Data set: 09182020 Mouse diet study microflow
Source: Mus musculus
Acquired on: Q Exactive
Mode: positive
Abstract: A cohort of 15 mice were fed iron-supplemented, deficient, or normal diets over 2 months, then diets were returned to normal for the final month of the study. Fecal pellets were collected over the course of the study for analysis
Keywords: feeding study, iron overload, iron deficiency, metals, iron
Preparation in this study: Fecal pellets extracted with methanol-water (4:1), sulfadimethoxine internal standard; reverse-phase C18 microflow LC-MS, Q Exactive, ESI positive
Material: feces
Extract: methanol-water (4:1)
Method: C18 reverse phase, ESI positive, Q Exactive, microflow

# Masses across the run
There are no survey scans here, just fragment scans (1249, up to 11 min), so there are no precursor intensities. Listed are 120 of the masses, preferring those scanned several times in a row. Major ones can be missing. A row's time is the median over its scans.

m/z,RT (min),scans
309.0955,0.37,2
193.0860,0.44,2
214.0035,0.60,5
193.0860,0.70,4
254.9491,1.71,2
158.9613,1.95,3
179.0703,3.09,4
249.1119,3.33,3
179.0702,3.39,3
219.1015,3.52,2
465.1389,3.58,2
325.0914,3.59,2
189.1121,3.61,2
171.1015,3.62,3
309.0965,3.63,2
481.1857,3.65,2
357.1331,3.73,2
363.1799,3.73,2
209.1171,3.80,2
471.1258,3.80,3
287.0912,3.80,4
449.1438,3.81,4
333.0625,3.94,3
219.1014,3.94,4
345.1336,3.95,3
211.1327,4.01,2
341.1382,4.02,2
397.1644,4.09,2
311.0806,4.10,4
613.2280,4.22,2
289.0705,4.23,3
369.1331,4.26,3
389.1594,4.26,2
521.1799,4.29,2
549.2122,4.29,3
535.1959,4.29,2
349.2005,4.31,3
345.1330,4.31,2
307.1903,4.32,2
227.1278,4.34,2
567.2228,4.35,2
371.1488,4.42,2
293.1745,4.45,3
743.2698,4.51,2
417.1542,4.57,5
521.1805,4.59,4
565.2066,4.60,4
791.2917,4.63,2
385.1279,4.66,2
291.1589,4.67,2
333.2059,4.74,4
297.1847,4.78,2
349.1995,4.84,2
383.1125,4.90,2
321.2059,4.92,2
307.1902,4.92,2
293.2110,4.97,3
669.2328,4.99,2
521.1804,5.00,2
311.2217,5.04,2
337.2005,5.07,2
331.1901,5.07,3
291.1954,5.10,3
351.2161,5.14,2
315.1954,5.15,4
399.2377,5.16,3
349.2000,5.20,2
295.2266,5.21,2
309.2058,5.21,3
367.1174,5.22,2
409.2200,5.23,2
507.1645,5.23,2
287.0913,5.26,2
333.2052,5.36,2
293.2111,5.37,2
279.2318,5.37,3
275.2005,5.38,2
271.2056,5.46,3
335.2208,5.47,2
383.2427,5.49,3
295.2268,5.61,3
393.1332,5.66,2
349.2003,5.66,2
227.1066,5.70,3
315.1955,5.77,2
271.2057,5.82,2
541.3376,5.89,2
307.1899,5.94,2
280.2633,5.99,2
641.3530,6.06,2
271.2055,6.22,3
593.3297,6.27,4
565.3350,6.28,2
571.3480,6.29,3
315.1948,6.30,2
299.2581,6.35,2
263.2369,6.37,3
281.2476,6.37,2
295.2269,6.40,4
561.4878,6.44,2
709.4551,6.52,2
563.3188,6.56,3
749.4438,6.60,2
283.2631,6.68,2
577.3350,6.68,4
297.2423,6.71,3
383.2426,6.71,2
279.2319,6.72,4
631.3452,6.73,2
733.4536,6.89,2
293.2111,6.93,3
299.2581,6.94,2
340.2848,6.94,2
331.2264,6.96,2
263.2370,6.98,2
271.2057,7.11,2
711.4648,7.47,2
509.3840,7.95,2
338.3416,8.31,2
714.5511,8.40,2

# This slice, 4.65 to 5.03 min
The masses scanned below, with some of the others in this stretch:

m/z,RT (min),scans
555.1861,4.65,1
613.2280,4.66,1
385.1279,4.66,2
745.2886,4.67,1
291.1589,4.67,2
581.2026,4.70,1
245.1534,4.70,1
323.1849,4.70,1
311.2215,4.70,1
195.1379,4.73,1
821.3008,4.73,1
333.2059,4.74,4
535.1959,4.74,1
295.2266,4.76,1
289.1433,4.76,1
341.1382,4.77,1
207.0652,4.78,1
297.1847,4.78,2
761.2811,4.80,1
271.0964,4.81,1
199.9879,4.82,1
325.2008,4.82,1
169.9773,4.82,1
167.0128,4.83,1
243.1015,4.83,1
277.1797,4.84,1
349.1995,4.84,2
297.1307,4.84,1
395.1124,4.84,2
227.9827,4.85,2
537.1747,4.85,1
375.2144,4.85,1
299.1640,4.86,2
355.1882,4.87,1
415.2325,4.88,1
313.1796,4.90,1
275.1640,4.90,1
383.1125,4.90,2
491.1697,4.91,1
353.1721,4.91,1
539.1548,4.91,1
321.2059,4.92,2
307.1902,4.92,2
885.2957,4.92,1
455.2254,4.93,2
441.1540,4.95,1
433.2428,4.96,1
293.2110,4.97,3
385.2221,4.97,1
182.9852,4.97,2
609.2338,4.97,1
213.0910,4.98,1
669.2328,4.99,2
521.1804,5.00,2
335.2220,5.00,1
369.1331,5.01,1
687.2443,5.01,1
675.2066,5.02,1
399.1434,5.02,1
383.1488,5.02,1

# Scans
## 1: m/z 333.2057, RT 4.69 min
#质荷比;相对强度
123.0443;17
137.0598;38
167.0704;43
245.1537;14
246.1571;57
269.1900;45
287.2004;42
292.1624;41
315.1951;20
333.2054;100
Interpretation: Ion C20H29O4+, likely [M+H]+ of C20H28O4; structure open. Estimated probability 0.90.
Peak formulas, by exact mass:
123.0443 C7H7O2+
137.0598 C8H9O2+ (loss of C12H20O2)
167.0704 C9H11O3+ (loss of C11H18O)
245.1537 C16H21O2+ (loss of C4H8O2)
269.1900 C19H25O+ (loss of CH2O2 + H2O)
287.2004 C19H27O2+ (loss of CH2O2)
333.2054 C20H29O4+ (precursor)

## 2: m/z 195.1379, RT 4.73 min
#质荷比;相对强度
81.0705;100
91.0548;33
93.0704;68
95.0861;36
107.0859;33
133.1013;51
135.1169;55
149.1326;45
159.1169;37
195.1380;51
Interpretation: Composition C12H19O2+; not identified further. Estimated probability 1.00.
Peak formulas, by exact mass:
81.0705 C6H9+ (loss of C6H10O2)
91.0548 C7H7+ (loss of C5H12O2)
93.0704 C7H9+ (loss of C5H10O2)
95.0861 C7H11+ (loss of C5H8O2)
107.0859 C8H11+ (loss of C4H8O2)
133.1013 C10H13+ (loss of C2H6O2)
135.1169 C10H15+ (loss of C2H4O2)
149.1326 C11H17+ (loss of CH2O2)
159.1169 C12H15+ (loss of 2 H2O)
195.1380 C12H19O2+ (precursor)

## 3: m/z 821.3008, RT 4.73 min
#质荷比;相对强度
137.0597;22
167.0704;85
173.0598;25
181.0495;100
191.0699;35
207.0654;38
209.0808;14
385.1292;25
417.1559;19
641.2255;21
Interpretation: Tentative composition C43H49O16+. Estimated probability 0.78.
Peak formulas, by exact mass:
137.0597 C8H9O2+
167.0704 C9H11O3+
173.0598 C11H9O2+
181.0495 C9H9O4+
191.0699 C11H11O3+
207.0654 C11H11O4+
209.0808 C11H13O4+
385.1292 C21H21O7+
417.1559 C22H25O8+
641.2255 C33H37O13+ (loss of C10H12O3)

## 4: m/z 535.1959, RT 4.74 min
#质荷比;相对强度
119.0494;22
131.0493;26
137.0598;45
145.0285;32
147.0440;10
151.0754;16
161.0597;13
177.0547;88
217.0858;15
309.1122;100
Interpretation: Ion C30H31O9+, likely [M+H]+ of C30H30O9; structure open. Estimated probability 0.80.
Possible structures for C30H30O9 [M+H]+ (probability):
COC(=O)C=Cc1ccc(OC(CO)C(Oc2ccc(C=CC(=O)OC)cc2)c2ccc(O)c(OC)c2)cc1 17%
something else 83%
Peak formulas, by exact mass:
119.0494 C8H7O+
131.0493 C9H7O+
137.0598 C8H9O2+
145.0285 C9H5O2+
147.0440 C9H7O2+
151.0754 C9H11O2+
161.0597 C10H9O2+
177.0547 C10H9O3+
217.0858 C13H13O3+
309.1122 C19H17O4+

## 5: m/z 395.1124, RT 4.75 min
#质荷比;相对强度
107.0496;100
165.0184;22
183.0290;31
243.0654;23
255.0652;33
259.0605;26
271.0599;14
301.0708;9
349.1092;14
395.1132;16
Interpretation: Composition C22H19O7+; not identified further. Estimated probability 1.00. Likely class: Diarylheptanoids.
Peak formulas, by exact mass:
107.0496 C7H7O+
165.0184 C8H5O4+
183.0290 C8H7O5+
243.0654 C14H11O4+ (loss of C8H8O3)
255.0652 C15H11O4+ (loss of C7H8O3)
259.0605 C14H11O5+ (loss of C8H8O2)
271.0599 C15H11O5+ (loss of C7H8O2)
301.0708 C16H13O6+ (loss of C6H6O)
395.1132 C22H19O7+ (precursor)

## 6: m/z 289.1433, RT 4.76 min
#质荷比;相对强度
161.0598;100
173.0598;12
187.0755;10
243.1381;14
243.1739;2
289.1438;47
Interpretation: Tentatively CC1(C(=O)O)CCCC2(C)c3ccc(O)cc3C(=O)CC12 (C17H20O4, [M+H]+). Estimated probability 0.66.
Possible structures for C17H20O4 [M+H]+ (probability):
CC1(C(=O)O)CCCC2(C)c3ccc(O)cc3C(=O)CC12 66%
CC1(C(=O)O)CCCC2(C)c3cc(O)ccc3C(=O)CC12 (in silico) 3%
something else 31%
Peak formulas, by exact mass:
161.0598 C10H9O2+ (loss of C7H12O2)
173.0598 C11H9O2+ (loss of C6H12O2)
187.0755 C12H11O2+ (loss of C5H10O2)
243.1381 C16H19O2+ (loss of CH2O2)
289.1438 C17H21O4+ (precursor)

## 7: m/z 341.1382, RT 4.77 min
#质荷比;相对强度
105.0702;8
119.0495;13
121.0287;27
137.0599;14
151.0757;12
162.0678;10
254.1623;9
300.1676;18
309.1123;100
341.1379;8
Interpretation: Composition C20H21O5+; not identified further. Estimated probability 0.99.
Peak formulas, by exact mass:
105.0702 C8H9+
119.0495 C8H7O+
121.0287 C7H5O2+
137.0599 C8H9O2+
151.0757 C9H11O2+ (loss of C11H10O3)
309.1123 C19H17O4+ (loss of CH4O)
341.1379 C20H21O5+ (precursor)

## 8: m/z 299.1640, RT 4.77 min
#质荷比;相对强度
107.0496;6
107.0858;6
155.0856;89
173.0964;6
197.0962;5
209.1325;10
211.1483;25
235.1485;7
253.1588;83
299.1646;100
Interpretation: Composition C19H23O3+; not identified further. Estimated probability 1.00.
Peak formulas, by exact mass:
107.0496 C7H7O+ (loss of C12H16O2)
107.0858 C8H11+ (loss of C11H12O3)
155.0856 C12H11+ (loss of C7H12O3)
173.0964 C12H13O+ (loss of C7H10O2)
197.0962 C14H13O+ (loss of C5H10O2)
209.1325 C16H17+ (loss of C3H6O3)
211.1483 C16H19+ (loss of C3H4O3)
235.1485 C18H19+ (loss of CH2O2 + H2O)
253.1588 C18H21O+ (loss of CH2O2)
299.1646 C19H23O3+ (precursor)

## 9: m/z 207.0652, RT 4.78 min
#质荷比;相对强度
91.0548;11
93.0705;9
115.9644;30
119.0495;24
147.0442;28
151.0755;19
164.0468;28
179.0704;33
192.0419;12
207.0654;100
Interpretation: Composition C11H11O4+; not identified further. Estimated probability 1.00.
Peak formulas, by exact mass:
91.0548 C7H7+ (loss of C4H4O4)
93.0705 C7H9+ (loss of C4H2O4)
119.0495 C8H7O+ (loss of C3H4O3)
147.0442 C9H7O2+ (loss of C2H4O2)
151.0755 C9H11O2+ (loss of C2O2)
164.0468 C9H8O3+•
179.0704 C10H11O3+ (loss of CO)
192.0419 C10H8O4+•
207.0654 C11H11O4+ (precursor)

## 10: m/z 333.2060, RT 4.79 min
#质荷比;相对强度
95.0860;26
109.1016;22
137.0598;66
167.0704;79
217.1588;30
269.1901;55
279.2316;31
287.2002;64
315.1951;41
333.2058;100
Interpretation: Ion C20H29O4+, likely [M+H]+ of C20H28O4; structure open. Estimated probability 0.94.
Peak formulas, by exact mass:
95.0860 C7H11+
109.1016 C8H13+
137.0598 C8H9O2+ (loss of C12H20O2)
167.0704 C9H11O3+ (loss of C11H18O)
217.1588 C15H21O+ (loss of C5H8O3)
269.1901 C19H25O+ (loss of CH2O2 + H2O)
287.2002 C19H27O2+ (loss of CH2O2)
333.2058 C20H29O4+ (precursor)

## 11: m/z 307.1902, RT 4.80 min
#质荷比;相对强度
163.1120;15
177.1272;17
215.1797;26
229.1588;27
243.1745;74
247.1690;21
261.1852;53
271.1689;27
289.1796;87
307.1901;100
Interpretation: Level 3: related to the [M+H-H2O]+ ion of artemisinin, CC1CCC2C(C)C(=O)OC3OC4(C)CCC1C32OO4, with +C3H6 (+42.0470 Da). (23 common, 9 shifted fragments) That gives C18H27O4+. The link is tentative.
Peak formulas, by exact mass:
163.1120 C11H15O+ (loss of C7H12O3)
177.1272 C12H17O+ (loss of C6H10O3)
215.1797 C16H23+ (loss of C2H4O4)
229.1588 C16H21O+ (loss of C2H6O3)
243.1745 C17H23O+ (loss of CH2O2 + H2O)
247.1690 C16H23O2+ (loss of C2H4O2)
261.1852 C17H25O2+ (loss of CH2O2)
271.1689 C18H23O2+ (loss of 2 H2O)
289.1796 C18H25O3+ (loss of H2O)
307.1901 C18H27O4+ (precursor)

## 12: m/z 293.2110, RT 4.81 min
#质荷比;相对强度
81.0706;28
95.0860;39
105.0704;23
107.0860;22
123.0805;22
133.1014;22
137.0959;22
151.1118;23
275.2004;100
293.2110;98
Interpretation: Composition C18H29O3+; not identified further. Estimated probability 0.99.
Peak formulas, by exact mass:
81.0706 C6H9+
95.0860 C7H11+ (loss of C11H18O3)
105.0704 C8H9+ (loss of C10H20O3)
107.0860 C8H11+ (loss of C10H18O3)
123.0805 C8H11O+ (loss of C10H18O2)
133.1014 C10H13+ (loss of C8H16O3)
137.0959 C9H13O+ (loss of C9H16O2)
151.1118 C10H15O+ (loss of C8H14O2)
275.2004 C18H27O2+ (loss of H2O)
293.2110 C18H29O3+ (precursor)

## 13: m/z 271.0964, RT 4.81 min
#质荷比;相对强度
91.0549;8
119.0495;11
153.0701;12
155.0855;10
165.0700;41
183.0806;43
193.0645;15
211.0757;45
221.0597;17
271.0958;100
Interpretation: Tentatively COc1cc(C=Cc2ccc(O)c(C=O)c2)ccc1O or a related isomer (C16H14O4, [M+H]+). Estimated probability 0.50. Likely class: Stilbenes.
Possible structures for C16H14O4 [M+H]+ (probability):
COc1cc(C=Cc2ccc(O)c(C=O)c2)ccc1O 12%
COc1cc(C=Cc2ccc(O)cc2)cc(C=O)c1O (in silico) 5%
something else 83%
Peak formulas, by exact mass:
91.0549 C7H7+ (loss of C9H8O4)
119.0495 C8H7O+ (loss of C8H8O3)
153.0701 C12H9+ (loss of C4H6O4)
155.0855 C12H11+ (loss of C4H4O4)
165.0700 C13H9+ (loss of C3H6O4)
183.0806 C13H11O+ (loss of C3H4O3)
193.0645 C14H9O+ (loss of C2H6O3)
211.0757 C14H11O2+ (loss of C2H4O2)
221.0597 C15H9O2+
271.0958 C16H15O4+ (precursor)

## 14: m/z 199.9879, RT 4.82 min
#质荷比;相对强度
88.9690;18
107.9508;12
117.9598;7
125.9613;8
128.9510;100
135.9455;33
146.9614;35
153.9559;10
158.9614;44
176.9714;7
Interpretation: Reads as inorganic or metal-containing ion. Estimated probability 0.80.

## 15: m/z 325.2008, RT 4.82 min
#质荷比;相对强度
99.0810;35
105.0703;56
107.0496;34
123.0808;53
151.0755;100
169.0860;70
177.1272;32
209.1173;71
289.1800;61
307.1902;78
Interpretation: Composition C18H29O5+; not identified further. Estimated probability 1.00.
Peak formulas, by exact mass:
99.0810 C6H11O+
105.0703 C8H9+
107.0496 C7H7O+
123.0808 C8H11O+
151.0755 C9H11O2+ (loss of C9H18O3)
169.0860 C9H13O3+ (loss of C9H16O2)
177.1272 C12H17O+ (loss of C6H12O4)
209.1173 C12H17O3+ (loss of C6H12O2)
289.1800 C18H25O3+ (loss of 2 H2O)
307.1902 C18H27O4+ (loss of H2O)

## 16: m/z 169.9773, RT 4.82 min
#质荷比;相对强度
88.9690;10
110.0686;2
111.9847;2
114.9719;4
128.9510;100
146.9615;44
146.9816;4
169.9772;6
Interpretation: Reads as inorganic or metal-containing ion. Estimated probability 0.80.

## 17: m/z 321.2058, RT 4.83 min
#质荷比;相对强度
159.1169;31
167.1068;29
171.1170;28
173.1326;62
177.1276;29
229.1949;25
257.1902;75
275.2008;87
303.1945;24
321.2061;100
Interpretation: Ion C19H29O4+, likely [M+H]+ of C19H28O4; structure open. Estimated probability 0.74.
Peak formulas, by exact mass:
159.1169 C12H15+ (loss of C7H14O4)
167.1068 C10H15O2+ (loss of C9H14O2)
171.1170 C13H15+ (loss of C6H14O4)
173.1326 C13H17+ (loss of C6H12O4)
177.1276 C12H17O+ (loss of C7H12O3)
229.1949 C17H25+ (loss of C2H4O4)
257.1902 C18H25O+ (loss of CH2O2 + H2O)
275.2008 C18H27O2+ (loss of CH2O2)
321.2061 C19H29O4+ (precursor)

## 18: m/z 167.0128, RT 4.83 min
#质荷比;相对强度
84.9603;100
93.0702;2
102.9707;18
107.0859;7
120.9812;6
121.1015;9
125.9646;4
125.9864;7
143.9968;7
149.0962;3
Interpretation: Likely calcium adduct ion: CaC5H7N2O2+. Estimated probability 0.54.

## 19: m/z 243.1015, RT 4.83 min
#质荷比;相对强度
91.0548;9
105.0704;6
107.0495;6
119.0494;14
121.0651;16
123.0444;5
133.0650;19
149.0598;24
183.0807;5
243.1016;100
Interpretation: Composition C15H15O3+; not identified further. Estimated probability 1.00. Likely class: Stilbenes.
Peak formulas, by exact mass:
91.0548 C7H7+ (loss of C8H8O3)
105.0704 C8H9+ (loss of C7H6O3)
107.0495 C7H7O+ (loss of C8H8O2)
119.0494 C8H7O+ (loss of C7H8O2)
121.0651 C8H9O+ (loss of C7H6O2)
123.0444 C7H7O2+ (loss of C8H8O)
133.0650 C9H9O+ (loss of C6H6O2)
149.0598 C9H9O2+ (loss of C6H6O)
183.0807 C13H11O+ (loss of C2H4O2)
243.1016 C15H15O3+ (precursor)

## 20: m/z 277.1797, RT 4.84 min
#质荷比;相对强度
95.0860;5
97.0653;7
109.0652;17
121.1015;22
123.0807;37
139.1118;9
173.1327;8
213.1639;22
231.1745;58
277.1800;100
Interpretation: Tentatively 13-Keto-8(14)-Podocarpen-18-oic acid, CC1(C(=O)O)CCCC2(C)C3CCC(=O)C=C3CCC12 (C17H24O3, [M+H]+). Estimated probability 0.61.
Possible structures for C17H24O3 [M+H]+ (probability):
13-Keto-8(14)-Podocarpen-18-oic acid, CC1(C(=O)O)CCCC2(C)C3CCC(=O)C=C3CCC12 61%
CC1(C(=O)O)CCC2C(CCC3=CC(=O)CCC32C)C1 4%
CC(C)=C1CC(C)(C(=O)O)C23CCCC12CC(=O)CC3 3%
something else 32%
Peak formulas, by exact mass:
95.0860 C7H11+ (loss of C10H14O3)
97.0653 C6H9O+ (loss of C11H16O2)
109.0652 C7H9O+ (loss of C10H16O2)
121.1015 C9H13+ (loss of C8H12O3)
123.0807 C8H11O+ (loss of C9H14O2)
139.1118 C9H15O+ (loss of C8H10O2)
173.1327 C13H17+ (loss of C4H8O3)
213.1639 C16H21+ (loss of CH2O2 + H2O)
231.1745 C16H23O+ (loss of CH2O2)
277.1800 C17H25O3+ (precursor)

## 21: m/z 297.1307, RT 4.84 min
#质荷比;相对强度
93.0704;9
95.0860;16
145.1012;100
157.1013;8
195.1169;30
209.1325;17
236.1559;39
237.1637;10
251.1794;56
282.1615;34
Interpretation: Composition C13H22NaO6+; not identified further. This scan alone may not settle the call.

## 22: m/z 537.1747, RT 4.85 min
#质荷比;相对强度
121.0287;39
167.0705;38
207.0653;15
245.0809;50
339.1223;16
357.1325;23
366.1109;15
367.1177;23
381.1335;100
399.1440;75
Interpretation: Composition C29H29O10+; not identified further. Estimated probability 0.96.
Peak formulas, by exact mass:
121.0287 C7H5O2+
167.0705 C9H11O3+
207.0653 C11H11O4+
245.0809 C14H13O4+
366.1109 C21H18O6+•
367.1177 C21H19O6+ (loss of C8H10O4)
381.1335 C22H21O6+ (loss of C7H8O4)
399.1440 C22H23O7+ (loss of C7H6O3)

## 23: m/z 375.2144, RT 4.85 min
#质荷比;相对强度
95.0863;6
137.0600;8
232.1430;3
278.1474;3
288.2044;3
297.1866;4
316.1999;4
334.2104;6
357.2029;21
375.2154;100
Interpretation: Ion C20H32NaO5+, likely [M+Na]+ of C20H32O5; structure open.

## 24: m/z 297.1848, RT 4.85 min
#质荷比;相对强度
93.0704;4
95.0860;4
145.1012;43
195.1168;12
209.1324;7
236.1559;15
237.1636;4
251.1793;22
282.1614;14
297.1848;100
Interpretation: Composition C20H25O2+; not identified further. Estimated probability 1.00.
Peak formulas, by exact mass:
93.0704 C7H9+
95.0860 C7H11+
145.1012 C11H13+ (loss of C9H12O2)
195.1168 C15H15+ (loss of C5H10O2)
209.1324 C16H17+ (loss of C4H8O2)
236.1559 C18H20+•
237.1636 C18H21+ (loss of C2H4O2)
251.1793 C19H23+ (loss of CH2O2)
282.1614 C19H22O2+•
297.1848 C20H25O2+ (precursor)

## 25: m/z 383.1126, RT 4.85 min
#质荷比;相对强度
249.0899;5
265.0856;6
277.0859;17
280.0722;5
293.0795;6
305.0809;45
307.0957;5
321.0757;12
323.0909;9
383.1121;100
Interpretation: Composition C21H19O7+; not identified further. Estimated probability 1.00.
Peak formulas, by exact mass:
265.0856 C17H13O3+ (loss of C4H6O4)
277.0859 C18H13O3+ (loss of C3H6O4)
305.0809 C19H13O4+ (loss of C2H6O3)
321.0757 C19H13O5+ (loss of C2H6O2)
383.1121 C21H19O7+ (precursor)

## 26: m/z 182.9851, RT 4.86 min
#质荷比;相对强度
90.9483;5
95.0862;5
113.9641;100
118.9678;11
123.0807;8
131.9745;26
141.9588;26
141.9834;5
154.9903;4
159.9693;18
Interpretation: Reads as inorganic or metal-containing ion. This scan alone may not settle the call. Estimated probability 0.78.

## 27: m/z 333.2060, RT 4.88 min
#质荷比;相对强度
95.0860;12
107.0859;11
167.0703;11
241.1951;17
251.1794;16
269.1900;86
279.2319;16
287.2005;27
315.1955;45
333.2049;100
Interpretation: Composition C20H29O4+; not identified further. Estimated probability 1.00.
Peak formulas, by exact mass:
95.0860 C7H11+
107.0859 C8H11+
167.0703 C9H11O3+ (loss of C11H18O)
241.1951 C18H25+ (loss of C2H4O4)
251.1794 C19H23+
269.1900 C19H25O+ (loss of CH2O2 + H2O)
287.2005 C19H27O2+ (loss of CH2O2)
315.1955 C20H27O3+ (loss of H2O)
333.2049 C20H29O4+ (precursor)

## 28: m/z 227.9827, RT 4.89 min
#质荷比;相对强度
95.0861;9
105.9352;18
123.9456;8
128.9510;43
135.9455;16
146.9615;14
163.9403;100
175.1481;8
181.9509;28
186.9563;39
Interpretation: Reads as inorganic or metal-containing ion. Estimated probability 0.80.

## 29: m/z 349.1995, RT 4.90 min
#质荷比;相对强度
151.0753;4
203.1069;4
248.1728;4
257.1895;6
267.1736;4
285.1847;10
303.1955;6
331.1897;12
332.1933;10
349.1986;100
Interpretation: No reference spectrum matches. No formula scored well. Losses from the precursor: H2O to 331.1897, CH2O2 to 303.1955, CH2O2 + H2O to 285.1847.

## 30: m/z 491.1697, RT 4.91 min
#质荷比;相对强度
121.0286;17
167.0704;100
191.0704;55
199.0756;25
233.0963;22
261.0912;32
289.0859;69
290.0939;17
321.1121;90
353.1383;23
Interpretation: Ion C28H27O8+, likely [M+H]+ of C28H26O8; structure open. Estimated probability 0.73. Likely class: 2-arylbenzofuran flavonoids.
Peak formulas, by exact mass:
121.0286 C7H5O2+
167.0704 C9H11O3+
191.0704 C11H11O3+
199.0756 C13H11O2+
233.0963 C17H13O+
261.0912 C18H13O2+
289.0859 C19H13O3+
290.0939 C19H14O3+•
321.1121 C20H17O4+ (loss of C8H10O4)
353.1383 C21H21O5+ (loss of C7H6O3)

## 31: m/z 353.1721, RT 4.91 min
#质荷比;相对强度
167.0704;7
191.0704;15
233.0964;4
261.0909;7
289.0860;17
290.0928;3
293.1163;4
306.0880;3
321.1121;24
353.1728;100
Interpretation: Composition C20H26NaO4+; not identified further. This ion alone may not settle the call.

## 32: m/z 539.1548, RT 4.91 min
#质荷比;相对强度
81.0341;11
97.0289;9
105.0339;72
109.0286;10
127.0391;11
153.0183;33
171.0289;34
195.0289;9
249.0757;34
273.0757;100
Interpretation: [M+H]+ of C28H26O11; probably O=C(OCC1OC(Oc2cc(O)c3c(c2)OC(c2ccc(O)cc2)CC3=O)C(O)C(O)C1O)c1ccccc1 or a near isomer. Estimated probability 0.73.
Peak formulas, by exact mass:
81.0341 C5H5O+
97.0289 C5H5O2+
105.0339 C7H5O+
109.0286 C6H5O2+
127.0391 C6H7O3+
153.0183 C7H5O4+
171.0289 C7H7O5+
195.0289 C9H7O5+
249.0757 C13H13O5+
273.0757 C15H13O5+

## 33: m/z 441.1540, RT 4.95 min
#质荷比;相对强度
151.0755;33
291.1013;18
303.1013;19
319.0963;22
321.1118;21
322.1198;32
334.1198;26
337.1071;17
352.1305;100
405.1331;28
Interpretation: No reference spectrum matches. No formula scored well. Losses from the precursor: 2 H2O to 405.1331.

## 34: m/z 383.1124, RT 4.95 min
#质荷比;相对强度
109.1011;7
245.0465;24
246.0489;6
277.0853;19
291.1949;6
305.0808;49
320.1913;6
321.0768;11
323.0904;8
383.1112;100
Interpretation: Composition C21H19O7+; not identified further.

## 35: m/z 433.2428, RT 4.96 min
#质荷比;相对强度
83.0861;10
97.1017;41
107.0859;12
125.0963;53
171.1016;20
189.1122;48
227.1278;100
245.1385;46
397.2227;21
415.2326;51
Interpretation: Likely magnesium adduct ion: MgC18H39N3O5S+. Estimated probability 0.54.

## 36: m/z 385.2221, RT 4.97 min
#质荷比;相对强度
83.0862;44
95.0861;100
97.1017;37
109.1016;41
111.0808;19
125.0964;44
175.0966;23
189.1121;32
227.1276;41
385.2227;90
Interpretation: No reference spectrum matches. No formula scored well. Small ions: 125.0964 C8H13O+, 111.0808 C7H11O+, 109.1016 C8H13+, 97.1017 C7H13+, 95.0861 C7H11+.

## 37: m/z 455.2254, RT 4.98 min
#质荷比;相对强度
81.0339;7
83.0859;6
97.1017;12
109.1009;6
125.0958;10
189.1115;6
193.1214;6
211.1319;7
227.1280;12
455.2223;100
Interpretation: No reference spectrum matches. No formula scored well. Small ions: 97.1017 C7H13+, 83.0859 C6H11+, 81.0339 C5H5O+.

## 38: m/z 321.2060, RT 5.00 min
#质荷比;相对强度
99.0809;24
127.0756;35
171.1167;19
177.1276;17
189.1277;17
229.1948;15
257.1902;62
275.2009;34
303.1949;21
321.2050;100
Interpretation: Ion C19H29O4+, likely [M+H]+ of C19H28O4; structure open. Estimated probability 0.72.
Peak formulas, by exact mass:
99.0809 C6H11O+
127.0756 C7H11O2+ (loss of C12H18O2)
171.1167 C13H15+ (loss of C6H14O4)
177.1276 C12H17O+ (loss of C7H12O3)
189.1277 C13H17O+ (loss of C6H12O3)
229.1948 C17H25+ (loss of C2H4O4)
257.1902 C18H25O+ (loss of CH2O2 + H2O)
275.2009 C18H27O2+ (loss of CH2O2)
321.2050 C19H29O4+ (precursor)

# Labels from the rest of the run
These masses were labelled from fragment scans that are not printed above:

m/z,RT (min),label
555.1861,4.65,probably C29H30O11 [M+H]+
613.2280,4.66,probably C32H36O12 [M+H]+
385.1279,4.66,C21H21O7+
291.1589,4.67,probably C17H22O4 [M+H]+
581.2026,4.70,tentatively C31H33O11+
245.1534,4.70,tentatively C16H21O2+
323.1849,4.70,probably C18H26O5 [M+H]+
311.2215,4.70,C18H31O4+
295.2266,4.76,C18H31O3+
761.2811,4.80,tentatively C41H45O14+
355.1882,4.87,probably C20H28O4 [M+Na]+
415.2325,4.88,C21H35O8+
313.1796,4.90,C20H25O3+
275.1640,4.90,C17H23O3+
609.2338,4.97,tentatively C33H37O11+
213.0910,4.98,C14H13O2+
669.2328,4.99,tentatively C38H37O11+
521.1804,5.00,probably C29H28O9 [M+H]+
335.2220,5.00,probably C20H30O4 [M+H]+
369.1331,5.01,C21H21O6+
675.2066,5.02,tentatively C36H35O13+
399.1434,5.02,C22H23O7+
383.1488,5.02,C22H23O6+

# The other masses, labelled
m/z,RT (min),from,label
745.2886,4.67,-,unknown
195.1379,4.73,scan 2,C12H19O2+
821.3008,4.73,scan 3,tentatively C43H49O16+
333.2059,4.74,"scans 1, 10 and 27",probably C20H28O4 [M+H]+
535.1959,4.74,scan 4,probably C30H30O9 [M+H]+
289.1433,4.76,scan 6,"tentatively CC1(C(=O)O)CCCC2(C)c3ccc(O)cc3C(=O)CC12, C17H20O4 [M+H]+"
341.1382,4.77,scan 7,C20H21O5+
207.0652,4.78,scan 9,C11H11O4+
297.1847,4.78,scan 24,C20H25O2+
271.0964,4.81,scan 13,"tentatively COc1cc(C=Cc2ccc(O)c(C=O)c2)ccc1O or an isomer, C16H14O4 [M+H]+"
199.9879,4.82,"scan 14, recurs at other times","probably an inorganic or metal-containing ion (perhaps background, or a peak's tail)"
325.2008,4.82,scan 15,C18H29O5+
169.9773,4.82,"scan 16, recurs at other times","probably an inorganic or metal-containing ion (perhaps background, or a peak's tail)"
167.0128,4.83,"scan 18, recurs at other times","probably a calcium adduct ion (perhaps background, or a peak's tail)"
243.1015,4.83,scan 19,C15H15O3+
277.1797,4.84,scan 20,"tentatively 13-Keto-8(14)-Podocarpen-18-oic acid, C17H24O3 [M+H]+"
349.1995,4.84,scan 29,unknown
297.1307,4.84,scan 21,probably C13H22NaO6+
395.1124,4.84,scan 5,C22H19O7+
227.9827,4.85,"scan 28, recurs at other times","probably an inorganic or metal-containing ion (perhaps background, or a peak's tail)"
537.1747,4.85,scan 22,C29H29O10+
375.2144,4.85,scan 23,probably C20H32O5 [M+Na]+
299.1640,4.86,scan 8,C19H23O3+
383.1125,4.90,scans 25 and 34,C21H19O7+
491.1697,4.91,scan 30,probably C28H26O8 [M+H]+
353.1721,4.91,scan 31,probably C20H26NaO4+
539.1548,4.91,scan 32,"likely O=C(OCC1OC(Oc2cc(O)c3c(c2)OC(c2ccc(O)cc2)CC3=O)C(O)C(O)C1O)c1ccccc1 or an isomer, C28H26O11 [M+H]+"
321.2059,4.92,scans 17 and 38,probably C19H28O4 [M+H]+
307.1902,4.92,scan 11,C18H27O4+
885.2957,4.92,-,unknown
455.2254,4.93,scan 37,unknown
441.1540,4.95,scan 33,unknown
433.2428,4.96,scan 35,probably a magnesium adduct ion
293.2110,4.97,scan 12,C18H29O3+
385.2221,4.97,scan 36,unknown
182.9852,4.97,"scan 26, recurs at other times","probably an inorganic or metal-containing ion (perhaps background, or a peak's tail)"
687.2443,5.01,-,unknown